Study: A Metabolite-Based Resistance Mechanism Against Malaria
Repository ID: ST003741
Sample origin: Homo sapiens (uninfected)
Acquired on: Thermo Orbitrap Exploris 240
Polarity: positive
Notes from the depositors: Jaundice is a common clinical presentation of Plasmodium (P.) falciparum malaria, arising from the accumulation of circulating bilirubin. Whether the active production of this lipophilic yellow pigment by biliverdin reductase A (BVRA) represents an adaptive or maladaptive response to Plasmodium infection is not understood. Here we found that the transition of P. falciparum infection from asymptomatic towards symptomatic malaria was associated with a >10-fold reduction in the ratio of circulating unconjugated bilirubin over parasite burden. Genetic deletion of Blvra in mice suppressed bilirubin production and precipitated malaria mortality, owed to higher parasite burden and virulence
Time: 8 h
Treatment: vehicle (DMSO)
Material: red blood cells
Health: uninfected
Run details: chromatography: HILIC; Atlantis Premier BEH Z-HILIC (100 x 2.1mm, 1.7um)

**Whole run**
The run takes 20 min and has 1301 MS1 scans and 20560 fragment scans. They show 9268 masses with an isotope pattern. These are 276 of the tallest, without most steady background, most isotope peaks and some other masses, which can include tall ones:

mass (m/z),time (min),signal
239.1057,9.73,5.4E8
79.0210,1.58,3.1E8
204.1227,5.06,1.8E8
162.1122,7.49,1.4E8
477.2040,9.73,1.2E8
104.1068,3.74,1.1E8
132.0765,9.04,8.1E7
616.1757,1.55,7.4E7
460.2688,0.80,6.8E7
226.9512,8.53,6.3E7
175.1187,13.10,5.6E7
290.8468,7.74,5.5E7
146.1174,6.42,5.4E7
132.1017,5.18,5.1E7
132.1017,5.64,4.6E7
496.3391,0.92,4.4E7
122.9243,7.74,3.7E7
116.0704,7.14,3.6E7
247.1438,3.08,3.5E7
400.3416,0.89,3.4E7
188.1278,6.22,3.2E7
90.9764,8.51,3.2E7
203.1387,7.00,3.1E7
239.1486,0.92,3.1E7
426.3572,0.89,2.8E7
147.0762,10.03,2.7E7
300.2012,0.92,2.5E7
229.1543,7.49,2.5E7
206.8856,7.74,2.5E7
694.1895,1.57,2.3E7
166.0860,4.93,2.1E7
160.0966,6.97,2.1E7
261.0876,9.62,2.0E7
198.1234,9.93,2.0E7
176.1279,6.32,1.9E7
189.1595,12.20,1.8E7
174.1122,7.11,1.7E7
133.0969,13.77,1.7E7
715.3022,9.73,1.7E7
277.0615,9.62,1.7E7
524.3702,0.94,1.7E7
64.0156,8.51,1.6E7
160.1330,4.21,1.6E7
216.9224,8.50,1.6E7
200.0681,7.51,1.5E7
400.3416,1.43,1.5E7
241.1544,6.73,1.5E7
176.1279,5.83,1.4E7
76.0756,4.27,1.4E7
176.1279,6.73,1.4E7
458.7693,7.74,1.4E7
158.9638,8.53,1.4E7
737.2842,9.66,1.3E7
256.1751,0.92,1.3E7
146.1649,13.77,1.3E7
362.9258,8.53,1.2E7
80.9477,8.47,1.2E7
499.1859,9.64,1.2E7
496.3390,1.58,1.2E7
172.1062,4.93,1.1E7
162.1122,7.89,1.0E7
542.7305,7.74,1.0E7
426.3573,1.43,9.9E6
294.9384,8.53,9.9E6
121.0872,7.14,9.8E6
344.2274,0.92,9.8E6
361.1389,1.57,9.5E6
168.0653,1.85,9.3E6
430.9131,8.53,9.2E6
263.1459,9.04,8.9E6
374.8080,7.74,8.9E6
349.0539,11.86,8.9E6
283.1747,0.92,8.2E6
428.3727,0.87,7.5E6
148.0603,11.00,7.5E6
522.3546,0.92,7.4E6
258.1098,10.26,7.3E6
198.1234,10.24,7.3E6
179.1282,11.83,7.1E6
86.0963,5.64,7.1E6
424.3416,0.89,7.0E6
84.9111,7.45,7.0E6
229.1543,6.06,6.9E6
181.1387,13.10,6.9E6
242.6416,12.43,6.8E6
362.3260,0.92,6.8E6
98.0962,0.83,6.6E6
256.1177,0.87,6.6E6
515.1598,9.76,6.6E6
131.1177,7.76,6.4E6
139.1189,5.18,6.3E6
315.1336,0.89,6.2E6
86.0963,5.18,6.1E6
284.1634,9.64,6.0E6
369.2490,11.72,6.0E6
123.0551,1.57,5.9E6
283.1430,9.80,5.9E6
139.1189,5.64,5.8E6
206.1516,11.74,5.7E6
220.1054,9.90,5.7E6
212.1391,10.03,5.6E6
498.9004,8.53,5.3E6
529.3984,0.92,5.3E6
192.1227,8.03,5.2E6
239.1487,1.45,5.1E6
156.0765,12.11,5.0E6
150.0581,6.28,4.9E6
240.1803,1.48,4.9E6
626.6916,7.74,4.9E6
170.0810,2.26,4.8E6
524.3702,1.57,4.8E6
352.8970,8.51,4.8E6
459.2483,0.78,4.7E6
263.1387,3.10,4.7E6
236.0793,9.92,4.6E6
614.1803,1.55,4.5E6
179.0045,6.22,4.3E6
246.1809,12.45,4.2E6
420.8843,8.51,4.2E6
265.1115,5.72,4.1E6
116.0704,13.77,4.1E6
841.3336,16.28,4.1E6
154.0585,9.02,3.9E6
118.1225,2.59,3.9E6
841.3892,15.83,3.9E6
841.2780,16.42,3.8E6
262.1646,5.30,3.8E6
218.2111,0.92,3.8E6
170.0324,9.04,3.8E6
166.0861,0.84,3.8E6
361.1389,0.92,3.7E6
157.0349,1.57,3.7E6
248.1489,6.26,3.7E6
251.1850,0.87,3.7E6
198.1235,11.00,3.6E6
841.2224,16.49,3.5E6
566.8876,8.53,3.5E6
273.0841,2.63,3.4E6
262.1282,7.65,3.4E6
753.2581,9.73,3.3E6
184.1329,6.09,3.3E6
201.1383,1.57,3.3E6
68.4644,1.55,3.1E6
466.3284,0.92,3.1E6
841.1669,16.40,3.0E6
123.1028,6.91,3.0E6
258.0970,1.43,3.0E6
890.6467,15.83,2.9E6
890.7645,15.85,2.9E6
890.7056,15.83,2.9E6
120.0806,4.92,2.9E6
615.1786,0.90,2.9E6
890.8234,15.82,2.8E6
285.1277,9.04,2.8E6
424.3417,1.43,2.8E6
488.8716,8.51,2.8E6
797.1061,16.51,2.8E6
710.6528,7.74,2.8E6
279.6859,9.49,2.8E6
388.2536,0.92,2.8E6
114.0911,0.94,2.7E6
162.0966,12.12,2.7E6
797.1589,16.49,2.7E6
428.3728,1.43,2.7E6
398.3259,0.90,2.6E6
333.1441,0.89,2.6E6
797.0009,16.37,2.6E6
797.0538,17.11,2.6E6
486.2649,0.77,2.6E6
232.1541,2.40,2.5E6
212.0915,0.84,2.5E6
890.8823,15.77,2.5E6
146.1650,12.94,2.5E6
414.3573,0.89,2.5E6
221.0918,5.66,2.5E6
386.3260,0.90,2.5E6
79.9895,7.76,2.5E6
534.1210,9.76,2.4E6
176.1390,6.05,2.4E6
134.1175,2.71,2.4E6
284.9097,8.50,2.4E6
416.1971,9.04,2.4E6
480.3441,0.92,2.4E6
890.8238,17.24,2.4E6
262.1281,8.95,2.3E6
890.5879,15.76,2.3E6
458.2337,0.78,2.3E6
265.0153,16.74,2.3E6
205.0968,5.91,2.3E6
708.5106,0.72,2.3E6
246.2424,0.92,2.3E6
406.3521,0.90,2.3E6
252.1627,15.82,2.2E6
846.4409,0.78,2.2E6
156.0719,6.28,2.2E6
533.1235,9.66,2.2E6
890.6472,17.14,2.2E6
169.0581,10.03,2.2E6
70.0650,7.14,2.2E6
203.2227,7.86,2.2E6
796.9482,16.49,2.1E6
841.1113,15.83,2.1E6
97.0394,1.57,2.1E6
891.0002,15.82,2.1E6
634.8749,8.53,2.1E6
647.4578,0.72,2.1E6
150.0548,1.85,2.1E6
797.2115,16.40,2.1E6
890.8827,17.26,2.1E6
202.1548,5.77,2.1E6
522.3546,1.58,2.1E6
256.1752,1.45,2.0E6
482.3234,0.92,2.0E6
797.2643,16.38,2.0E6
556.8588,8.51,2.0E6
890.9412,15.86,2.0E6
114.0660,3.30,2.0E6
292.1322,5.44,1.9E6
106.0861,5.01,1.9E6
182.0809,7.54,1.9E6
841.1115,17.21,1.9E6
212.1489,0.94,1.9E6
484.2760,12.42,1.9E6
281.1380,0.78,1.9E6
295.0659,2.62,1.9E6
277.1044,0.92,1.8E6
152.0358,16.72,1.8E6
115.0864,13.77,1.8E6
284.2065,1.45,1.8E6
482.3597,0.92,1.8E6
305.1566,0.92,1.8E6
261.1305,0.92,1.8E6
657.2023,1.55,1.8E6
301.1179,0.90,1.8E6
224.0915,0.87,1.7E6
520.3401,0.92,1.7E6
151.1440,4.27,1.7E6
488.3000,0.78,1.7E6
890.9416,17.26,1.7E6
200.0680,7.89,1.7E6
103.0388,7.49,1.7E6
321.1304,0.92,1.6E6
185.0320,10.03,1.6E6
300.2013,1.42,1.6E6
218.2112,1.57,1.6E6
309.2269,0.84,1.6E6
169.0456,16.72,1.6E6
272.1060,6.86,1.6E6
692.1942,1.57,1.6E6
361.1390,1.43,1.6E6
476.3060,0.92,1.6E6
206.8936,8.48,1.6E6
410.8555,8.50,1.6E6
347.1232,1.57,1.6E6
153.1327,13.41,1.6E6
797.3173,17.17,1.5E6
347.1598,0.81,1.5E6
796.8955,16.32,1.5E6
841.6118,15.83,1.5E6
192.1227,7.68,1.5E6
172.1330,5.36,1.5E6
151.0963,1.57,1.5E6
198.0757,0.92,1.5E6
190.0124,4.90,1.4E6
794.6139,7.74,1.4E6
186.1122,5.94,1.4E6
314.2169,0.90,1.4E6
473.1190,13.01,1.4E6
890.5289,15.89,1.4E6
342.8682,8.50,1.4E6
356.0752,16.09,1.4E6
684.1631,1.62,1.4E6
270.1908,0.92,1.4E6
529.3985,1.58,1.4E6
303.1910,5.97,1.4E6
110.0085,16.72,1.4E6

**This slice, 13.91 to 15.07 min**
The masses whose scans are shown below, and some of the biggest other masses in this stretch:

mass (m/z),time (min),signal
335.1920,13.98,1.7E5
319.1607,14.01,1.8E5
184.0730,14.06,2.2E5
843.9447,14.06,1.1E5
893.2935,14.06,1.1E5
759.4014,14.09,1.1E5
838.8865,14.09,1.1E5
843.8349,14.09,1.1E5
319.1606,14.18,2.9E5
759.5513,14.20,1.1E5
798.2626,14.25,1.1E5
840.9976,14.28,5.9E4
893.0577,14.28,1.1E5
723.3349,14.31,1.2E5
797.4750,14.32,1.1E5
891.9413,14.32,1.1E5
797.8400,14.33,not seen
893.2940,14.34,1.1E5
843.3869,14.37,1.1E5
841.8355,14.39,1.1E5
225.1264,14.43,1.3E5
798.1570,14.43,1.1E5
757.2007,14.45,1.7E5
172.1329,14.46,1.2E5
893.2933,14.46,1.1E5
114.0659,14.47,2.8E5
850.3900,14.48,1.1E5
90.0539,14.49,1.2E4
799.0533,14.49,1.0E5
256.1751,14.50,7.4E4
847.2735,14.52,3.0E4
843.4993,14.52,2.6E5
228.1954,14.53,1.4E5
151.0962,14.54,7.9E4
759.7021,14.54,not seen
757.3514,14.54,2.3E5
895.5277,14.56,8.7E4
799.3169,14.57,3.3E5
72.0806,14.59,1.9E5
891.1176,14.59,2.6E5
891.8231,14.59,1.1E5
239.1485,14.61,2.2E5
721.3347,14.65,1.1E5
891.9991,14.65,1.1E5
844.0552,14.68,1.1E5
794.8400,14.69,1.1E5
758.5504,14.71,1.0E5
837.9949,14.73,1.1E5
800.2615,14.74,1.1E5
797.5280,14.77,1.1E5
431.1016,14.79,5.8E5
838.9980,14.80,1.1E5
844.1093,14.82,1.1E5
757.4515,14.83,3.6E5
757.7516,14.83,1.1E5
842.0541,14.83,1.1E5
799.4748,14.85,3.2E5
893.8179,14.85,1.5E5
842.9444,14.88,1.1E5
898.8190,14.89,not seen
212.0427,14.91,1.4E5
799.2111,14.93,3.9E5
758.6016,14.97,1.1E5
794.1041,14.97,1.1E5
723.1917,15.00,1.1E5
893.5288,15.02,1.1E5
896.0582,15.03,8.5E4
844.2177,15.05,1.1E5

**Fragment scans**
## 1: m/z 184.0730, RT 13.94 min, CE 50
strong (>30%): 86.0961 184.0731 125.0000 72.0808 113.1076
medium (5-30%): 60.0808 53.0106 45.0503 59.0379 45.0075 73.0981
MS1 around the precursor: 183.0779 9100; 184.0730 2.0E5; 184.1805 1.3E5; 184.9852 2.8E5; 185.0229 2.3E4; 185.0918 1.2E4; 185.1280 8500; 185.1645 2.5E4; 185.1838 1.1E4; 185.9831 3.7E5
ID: [M]+ of C5H15NO4P, probably Phosphocholine, C[N+](C)(C)CCOP(=O)([O-])O.
Fragment ions: 184.0731 C5H15NO4P+ precursor; 125.0000 C2H6O4P+ (C3H9N lost); 86.0961 C5H12N+ (H3PO4 lost); 72.0808 C4H10N+; 60.0808 C3H10N+ protonated trimethylamine
Ranked candidates for C5H14NO4P [M]+: Phosphocholine, C[N+](C)(C)CCOP(=O)([O-])O (89%); none of these (11%)

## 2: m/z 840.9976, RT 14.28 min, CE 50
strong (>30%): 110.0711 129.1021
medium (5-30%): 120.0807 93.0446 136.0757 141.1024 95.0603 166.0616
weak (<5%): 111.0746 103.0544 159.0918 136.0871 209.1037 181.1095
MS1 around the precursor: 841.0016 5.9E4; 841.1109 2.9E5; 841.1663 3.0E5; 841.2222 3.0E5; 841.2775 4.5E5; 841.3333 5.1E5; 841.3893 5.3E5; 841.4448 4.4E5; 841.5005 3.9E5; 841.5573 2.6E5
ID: Small ions: 141.1024 C7H13N2O+, 136.0757 C8H10NO+, 129.1021 C6H13N2O+, 120.0807 C8H10N+, 110.0711 C5H8N3+, 95.0603 C5H7N2+, 93.0446 C5H5N2+. Often a marker: 120.0807 (phenylalanine immonium), 110.0711 (histidine immonium); isomers are possible. The spectrum may be mixed.

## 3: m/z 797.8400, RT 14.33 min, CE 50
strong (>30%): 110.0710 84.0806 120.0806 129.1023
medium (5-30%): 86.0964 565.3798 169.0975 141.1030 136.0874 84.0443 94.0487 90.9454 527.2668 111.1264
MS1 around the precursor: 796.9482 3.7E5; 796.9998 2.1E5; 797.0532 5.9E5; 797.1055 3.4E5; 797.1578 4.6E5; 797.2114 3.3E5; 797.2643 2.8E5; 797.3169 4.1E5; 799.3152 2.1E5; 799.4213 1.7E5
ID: Small ions: 169.0975 C8H13N2O2+, 129.1023 C6H13N2O+, 120.0806 C8H10N+, 110.0710 C5H8N3+, 86.0964 C5H12N+, 84.0806 C5H10N+, 84.0443 C4H6NO+. Often a marker: 120.0806 (phenylalanine immonium), 110.0710 (histidine immonium), 86.0964 (leucine or isoleucine immonium); isomers are possible.

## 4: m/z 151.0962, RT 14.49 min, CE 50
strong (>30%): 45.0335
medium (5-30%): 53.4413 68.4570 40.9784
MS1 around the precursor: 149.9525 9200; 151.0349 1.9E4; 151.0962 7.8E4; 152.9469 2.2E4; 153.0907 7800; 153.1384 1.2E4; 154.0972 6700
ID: [M+H]+ of C6H14O4, probably Triethylene glycol, OCCOCCOCCO. Likely class: Organooxygen compounds. A better scan would help confirm this.
Fragment ions: 45.0335 C2H5O+
Ranked candidates for C6H14O4 [M+H]+: Triethylene glycol, OCCOCCOCCO (72%); none of these (28%)

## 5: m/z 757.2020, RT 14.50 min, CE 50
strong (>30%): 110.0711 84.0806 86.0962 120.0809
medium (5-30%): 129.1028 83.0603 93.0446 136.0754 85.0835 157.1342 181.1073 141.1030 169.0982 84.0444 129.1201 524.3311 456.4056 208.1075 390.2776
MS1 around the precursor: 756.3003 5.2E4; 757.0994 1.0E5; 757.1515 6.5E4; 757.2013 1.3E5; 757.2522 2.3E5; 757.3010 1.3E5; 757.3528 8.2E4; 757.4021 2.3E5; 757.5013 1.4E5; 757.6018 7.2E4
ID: Candidate ion formulas, none certain: C23H42N4O22P+ 0.56. If right, neutral C23H41N4O22P, [M+H]+. Under C23H42N4O22P+: fragment formulas: 208.1075 C10H14N3O2+, 181.1073 C7H17O5+, 169.0982 C6H18O3P+, 157.1342 C8H17N2O+, 141.1030 C7H13N2O+, 136.0754 C8H10NO+, 129.1028 C6H13N2O+, 120.0809 C8H10N+, 110.0711 C5H8N3+, 93.0446 C5H5N2+, 86.0962 C5H12N+, 84.0806 C5H10N+, 84.0444 C4H6NO+, 83.0603 C4H7N2+. The spectrum may be mixed.

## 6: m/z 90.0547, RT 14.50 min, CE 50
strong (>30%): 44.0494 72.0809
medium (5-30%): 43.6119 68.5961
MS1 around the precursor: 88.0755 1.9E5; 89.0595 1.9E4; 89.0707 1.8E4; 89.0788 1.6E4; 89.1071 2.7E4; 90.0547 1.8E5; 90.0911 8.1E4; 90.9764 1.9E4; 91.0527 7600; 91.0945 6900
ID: [M+H]+ of C3H7NO2; best candidate, uncertain: Alanine, CC(N)C(=O)O. Likely class: Carboxylic acids and derivatives.
Fragment ions: 44.0494 C2H6N+ (CH2O2 lost)
Ranked candidates for C3H7NO2 [M+H]+: Alanine, CC(N)C(=O)O (51%); Sarcosine, CNCC(=O)O (13%); none of these (36%)

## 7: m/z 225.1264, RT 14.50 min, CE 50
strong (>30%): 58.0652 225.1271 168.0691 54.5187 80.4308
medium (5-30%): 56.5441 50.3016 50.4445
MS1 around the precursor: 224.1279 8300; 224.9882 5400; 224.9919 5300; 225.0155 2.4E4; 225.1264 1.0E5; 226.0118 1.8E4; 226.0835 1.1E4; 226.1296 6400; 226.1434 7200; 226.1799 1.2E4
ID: Composition C8H21N2O3S+; not identified further. Likely class: Organic sulfonic acids and derivatives.
Fragment ions: 225.1271 C8H21N2O3S+ precursor; 168.0691 C5H14NO3S+ (C3H7N lost); 58.0652 C3H8N+

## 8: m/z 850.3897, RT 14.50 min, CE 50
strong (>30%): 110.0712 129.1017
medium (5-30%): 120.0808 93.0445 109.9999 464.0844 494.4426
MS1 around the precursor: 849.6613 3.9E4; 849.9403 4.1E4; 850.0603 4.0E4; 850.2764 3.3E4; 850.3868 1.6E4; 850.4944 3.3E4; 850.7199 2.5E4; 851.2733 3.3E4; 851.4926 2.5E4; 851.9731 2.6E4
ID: Small ions: 129.1017 C6H13N2O+, 120.0808 C8H10N+, 110.0712 C5H8N3+, 93.0445 C5H5N2+. Often a marker: 120.0808 (phenylalanine immonium), 110.0712 (histidine immonium); isomers are possible. The spectrum may be mixed.

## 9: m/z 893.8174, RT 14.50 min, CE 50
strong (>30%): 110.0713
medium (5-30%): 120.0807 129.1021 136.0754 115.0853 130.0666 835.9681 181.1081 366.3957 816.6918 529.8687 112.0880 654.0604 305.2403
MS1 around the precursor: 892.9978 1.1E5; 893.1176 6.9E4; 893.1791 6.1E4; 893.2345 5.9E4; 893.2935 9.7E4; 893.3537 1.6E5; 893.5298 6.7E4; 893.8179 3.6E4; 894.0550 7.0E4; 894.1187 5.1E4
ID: Small ions: 136.0754 C8H10NO+, 129.1021 C6H13N2O+, 120.0807 C8H10N+, 110.0713 C5H8N3+. Often a marker: 120.0807 (phenylalanine immonium), 110.0713 (histidine immonium); isomers are possible. The spectrum may be mixed.

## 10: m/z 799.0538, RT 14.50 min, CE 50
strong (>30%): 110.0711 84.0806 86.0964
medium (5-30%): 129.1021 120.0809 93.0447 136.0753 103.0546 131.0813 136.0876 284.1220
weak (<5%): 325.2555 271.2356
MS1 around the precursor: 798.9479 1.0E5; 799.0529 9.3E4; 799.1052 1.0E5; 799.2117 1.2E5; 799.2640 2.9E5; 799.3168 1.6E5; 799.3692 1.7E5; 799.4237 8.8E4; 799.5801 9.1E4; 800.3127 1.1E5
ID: Small ions: 136.0753 C8H10NO+, 131.0813 C5H11N2O2+, 129.1021 C6H13N2O+, 120.0809 C8H10N+, 110.0711 C5H8N3+, 103.0546 C8H7+, 93.0447 C5H5N2+, 86.0964 C5H12N+, 84.0806 C5H10N+. Often a marker: 120.0809 (phenylalanine immonium), 110.0711 (histidine immonium), 86.0964 (leucine or isoleucine immonium); isomers are possible. The spectrum may be mixed.

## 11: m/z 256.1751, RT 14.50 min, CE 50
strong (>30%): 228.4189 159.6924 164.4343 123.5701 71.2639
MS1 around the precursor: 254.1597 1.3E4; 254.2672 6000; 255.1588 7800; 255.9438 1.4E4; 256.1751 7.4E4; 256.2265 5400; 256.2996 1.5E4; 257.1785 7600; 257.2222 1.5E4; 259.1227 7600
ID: Composition C10H26NO6+; not identified further. Another ion of the same compound would help confirm this. Some main peaks are unassigned, so the spectrum may be mixed.

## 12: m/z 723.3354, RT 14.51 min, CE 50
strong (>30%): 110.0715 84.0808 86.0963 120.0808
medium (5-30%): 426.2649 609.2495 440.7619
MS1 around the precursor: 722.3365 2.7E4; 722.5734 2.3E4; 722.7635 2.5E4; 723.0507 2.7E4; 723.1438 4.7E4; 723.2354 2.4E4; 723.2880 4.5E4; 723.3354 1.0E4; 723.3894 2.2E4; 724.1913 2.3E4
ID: Small ions: 120.0808 C8H10N+, 110.0715 C5H8N3+, 86.0963 C5H12N+, 84.0808 C5H10N+. Often a marker: 120.0808 (phenylalanine immonium), 110.0715 (histidine immonium), 86.0963 (leucine or isoleucine immonium); isomers are possible. The spectrum may be mixed.

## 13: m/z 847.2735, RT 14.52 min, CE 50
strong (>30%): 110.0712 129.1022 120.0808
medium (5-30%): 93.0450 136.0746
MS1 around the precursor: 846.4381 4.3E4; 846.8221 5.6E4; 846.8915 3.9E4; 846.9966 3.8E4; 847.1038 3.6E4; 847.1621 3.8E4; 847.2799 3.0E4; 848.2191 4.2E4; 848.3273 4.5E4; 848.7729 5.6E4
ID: Small ions: 129.1022 C6H13N2O+, 120.0808 C8H10N+, 110.0712 C5H8N3+, 93.0450 C5H5N2+. Often a marker: 120.0808 (phenylalanine immonium), 110.0712 (histidine immonium); isomers are possible. The spectrum may be mixed.

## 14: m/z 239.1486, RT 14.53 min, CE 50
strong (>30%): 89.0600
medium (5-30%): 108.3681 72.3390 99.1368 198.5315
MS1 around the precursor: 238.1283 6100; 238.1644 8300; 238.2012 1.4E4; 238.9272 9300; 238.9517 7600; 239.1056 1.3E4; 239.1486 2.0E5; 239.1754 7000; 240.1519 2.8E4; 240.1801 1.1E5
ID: C10H23O6+; most likely C10H22O6 as [M+H]+. No structure assigned. A better scan would help confirm this.
Fragment ions: 89.0600 C4H9O2+
Ranked candidates for C10H22O6 [M+H]+: pentaethylene glycol, OCCOCCOCCOCCOCCO (41%); none of these (59%)

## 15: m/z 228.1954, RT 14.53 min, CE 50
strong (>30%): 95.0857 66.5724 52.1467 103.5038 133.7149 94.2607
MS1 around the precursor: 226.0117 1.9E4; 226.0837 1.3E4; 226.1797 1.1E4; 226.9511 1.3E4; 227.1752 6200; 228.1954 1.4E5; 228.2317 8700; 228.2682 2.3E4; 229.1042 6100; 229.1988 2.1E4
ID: Composition C13H26NO2+; not identified further. A better scan would help confirm this. Some main peaks are unassigned, so the spectrum may be mixed.

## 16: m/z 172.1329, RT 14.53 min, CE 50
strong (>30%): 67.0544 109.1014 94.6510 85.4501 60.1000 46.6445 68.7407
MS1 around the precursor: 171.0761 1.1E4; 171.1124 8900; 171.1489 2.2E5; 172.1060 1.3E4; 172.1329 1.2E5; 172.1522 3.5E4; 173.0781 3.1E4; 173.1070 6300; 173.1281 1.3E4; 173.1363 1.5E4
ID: Composition C9H18NO2+; not identified further. Some main peaks are unassigned, so the spectrum may be mixed.

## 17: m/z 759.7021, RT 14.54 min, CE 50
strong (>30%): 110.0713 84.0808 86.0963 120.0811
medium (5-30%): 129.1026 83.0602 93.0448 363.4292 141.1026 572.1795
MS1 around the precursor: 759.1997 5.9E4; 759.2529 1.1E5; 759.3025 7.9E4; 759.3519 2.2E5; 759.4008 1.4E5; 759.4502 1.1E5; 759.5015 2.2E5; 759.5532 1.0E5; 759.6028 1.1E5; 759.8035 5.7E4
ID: Small ions: 141.1026 C7H13N2O+, 129.1026 C6H13N2O+, 120.0811 C8H10N+, 110.0713 C5H8N3+, 93.0448 C5H5N2+, 86.0963 C5H12N+, 84.0808 C5H10N+, 83.0602 C4H7N2+. Often a marker: 120.0811 (phenylalanine immonium), 110.0713 (histidine immonium), 86.0963 (leucine or isoleucine immonium); isomers are possible.

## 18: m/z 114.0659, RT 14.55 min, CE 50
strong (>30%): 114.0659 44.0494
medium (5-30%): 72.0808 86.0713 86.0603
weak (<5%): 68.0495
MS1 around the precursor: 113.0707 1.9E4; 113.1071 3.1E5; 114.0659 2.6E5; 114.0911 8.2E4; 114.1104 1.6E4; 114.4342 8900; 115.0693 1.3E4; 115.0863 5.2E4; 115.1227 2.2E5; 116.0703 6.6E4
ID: [M+H]+ of C4H7N3O, probably Creatinine, CN1CC(=O)NC1=N. Likely class: Carboxylic acids and derivatives.
Fragment ions: 114.0659 C4H8N3O+ precursor; 86.0713 C3H8N3+ (CO lost); 44.0494 C2H6N+ (C2H2N2O lost)
Ranked candidates for C4H7N3O [M+H]+: Creatinine, CN1CC(=O)NC1=N (87%); none of these (13%)

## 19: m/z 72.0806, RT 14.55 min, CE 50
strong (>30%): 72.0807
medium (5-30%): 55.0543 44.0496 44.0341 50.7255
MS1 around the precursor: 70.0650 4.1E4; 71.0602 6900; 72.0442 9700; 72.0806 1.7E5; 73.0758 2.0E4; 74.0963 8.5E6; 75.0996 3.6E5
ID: C4H10N+; most likely C4H9N as [M+H]+. No structure assigned.
Fragment ions: 72.0807 C4H10N+ precursor; 55.0543 C4H7+ (NH3 lost); 44.0496 C2H6N+ (C2H4 lost)
Ranked candidates for C4H9N [M+H]+: Pyrrolidine, C1CCNC1 (18%); none of these (82%)

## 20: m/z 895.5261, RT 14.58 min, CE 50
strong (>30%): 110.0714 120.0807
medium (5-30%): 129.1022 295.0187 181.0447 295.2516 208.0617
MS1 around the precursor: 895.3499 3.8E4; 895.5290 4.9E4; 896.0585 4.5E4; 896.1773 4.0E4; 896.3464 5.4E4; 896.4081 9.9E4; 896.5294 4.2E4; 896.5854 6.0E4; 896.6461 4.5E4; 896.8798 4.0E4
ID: Small ions: 129.1022 C6H13N2O+, 120.0807 C8H10N+, 110.0714 C5H8N3+. Often a marker: 120.0807 (phenylalanine immonium), 110.0714 (histidine immonium); isomers are possible. The spectrum may be mixed.

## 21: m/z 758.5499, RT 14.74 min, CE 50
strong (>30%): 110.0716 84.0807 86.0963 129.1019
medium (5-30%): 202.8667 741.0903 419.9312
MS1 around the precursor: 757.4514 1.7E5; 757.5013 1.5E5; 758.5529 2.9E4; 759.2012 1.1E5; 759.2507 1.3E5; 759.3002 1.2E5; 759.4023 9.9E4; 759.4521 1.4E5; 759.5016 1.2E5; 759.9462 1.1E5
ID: Small ions: 129.1019 C6H13N2O+, 110.0716 C5H8N3+, 86.0963 C5H12N+, 84.0807 C5H10N+. Often a marker: 110.0716 (histidine immonium), 86.0963 (leucine or isoleucine immonium), 84.0807 (lysine or pipecolate immonium); isomers are possible. The spectrum may be mixed.

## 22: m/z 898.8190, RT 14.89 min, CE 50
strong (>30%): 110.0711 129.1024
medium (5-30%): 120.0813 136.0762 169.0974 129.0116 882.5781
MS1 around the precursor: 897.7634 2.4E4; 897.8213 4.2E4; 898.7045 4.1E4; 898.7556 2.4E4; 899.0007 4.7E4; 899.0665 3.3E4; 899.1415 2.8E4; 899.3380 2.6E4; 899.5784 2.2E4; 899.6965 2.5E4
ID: Small ions: 169.0974 C8H13N2O2+, 129.1024 C6H13N2O+, 110.0711 C5H8N3+. Often a marker: 110.0711 (histidine immonium); isomers are possible.

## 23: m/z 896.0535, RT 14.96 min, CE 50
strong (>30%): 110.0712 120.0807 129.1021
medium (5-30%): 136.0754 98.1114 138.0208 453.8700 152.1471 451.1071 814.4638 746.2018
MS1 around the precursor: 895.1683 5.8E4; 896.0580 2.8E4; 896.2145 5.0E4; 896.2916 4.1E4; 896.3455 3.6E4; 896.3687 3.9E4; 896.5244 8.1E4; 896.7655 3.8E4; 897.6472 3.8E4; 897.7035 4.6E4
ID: Small ions: 136.0754 C8H10NO+, 129.1021 C6H13N2O+, 120.0807 C8H10N+, 110.0712 C5H8N3+. Often a marker: 120.0807 (phenylalanine immonium), 110.0712 (histidine immonium); isomers are possible. The spectrum may be mixed.

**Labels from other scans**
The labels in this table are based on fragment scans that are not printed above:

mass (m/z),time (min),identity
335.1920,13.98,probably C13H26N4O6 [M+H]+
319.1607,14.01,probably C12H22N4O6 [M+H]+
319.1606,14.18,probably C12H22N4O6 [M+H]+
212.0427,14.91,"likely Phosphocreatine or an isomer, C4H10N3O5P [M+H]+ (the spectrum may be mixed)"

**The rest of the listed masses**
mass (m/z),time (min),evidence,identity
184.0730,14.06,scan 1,"likely Phosphocholine, C5H15NO4P [M]+"
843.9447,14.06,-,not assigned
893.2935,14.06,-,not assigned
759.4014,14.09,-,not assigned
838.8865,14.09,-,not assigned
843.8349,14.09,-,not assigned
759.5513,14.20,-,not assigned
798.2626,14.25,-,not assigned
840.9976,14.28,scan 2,not assigned
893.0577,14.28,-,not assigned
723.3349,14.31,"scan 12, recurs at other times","not assigned (perhaps background, or a peak's tail)"
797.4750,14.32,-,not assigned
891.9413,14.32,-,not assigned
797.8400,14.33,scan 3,not assigned
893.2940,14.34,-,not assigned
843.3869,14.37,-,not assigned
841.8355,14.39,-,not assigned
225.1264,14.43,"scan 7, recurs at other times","C8H21N2O3S+ (perhaps background, or a peak's tail)"
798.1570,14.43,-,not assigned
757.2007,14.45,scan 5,not assigned
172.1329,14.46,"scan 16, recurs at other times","probably C9H18NO2+ (the spectrum may be mixed) (perhaps background, or a peak's tail)"
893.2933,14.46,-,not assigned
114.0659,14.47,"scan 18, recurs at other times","likely Creatinine, C4H7N3O [M+H]+ (perhaps background, or a peak's tail)"
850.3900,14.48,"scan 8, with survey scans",probably an isotope peak of 850.0571
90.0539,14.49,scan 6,"tentatively Alanine, C3H7NO2 [M+H]+"
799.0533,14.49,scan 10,not assigned
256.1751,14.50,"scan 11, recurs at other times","probably C10H26NO6+ (the spectrum may be mixed) (perhaps background, or a peak's tail)"
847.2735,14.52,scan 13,not assigned
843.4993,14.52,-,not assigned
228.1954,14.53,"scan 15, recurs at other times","probably C13H26NO2+ (the spectrum may be mixed) (perhaps background, or a peak's tail)"
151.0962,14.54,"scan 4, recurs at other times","likely Triethylene glycol, C6H14O4 [M+H]+, usually a lab contaminant (perhaps background, or a peak's tail)"
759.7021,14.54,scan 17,not assigned
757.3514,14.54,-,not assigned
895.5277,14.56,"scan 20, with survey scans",probably an isotope peak of 893.5295
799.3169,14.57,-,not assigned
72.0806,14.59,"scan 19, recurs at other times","probably C4H9N [M+H]+ (perhaps background, or a peak's tail)"
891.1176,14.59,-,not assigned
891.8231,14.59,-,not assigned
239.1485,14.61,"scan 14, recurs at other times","probably C10H22O6 [M+H]+ (perhaps background, or a peak's tail)"
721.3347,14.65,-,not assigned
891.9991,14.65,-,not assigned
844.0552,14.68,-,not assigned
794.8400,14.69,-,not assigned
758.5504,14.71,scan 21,not assigned
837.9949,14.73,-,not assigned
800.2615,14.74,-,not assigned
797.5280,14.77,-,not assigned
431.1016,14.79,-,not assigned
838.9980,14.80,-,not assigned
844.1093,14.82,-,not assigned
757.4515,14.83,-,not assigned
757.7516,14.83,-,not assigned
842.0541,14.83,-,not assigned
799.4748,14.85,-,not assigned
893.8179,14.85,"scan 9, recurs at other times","not assigned (perhaps background, or a peak's tail)"
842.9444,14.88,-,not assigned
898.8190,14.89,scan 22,not assigned
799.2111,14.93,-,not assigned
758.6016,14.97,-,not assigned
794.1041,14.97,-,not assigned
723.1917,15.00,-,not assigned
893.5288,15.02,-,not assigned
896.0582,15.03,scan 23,not assigned
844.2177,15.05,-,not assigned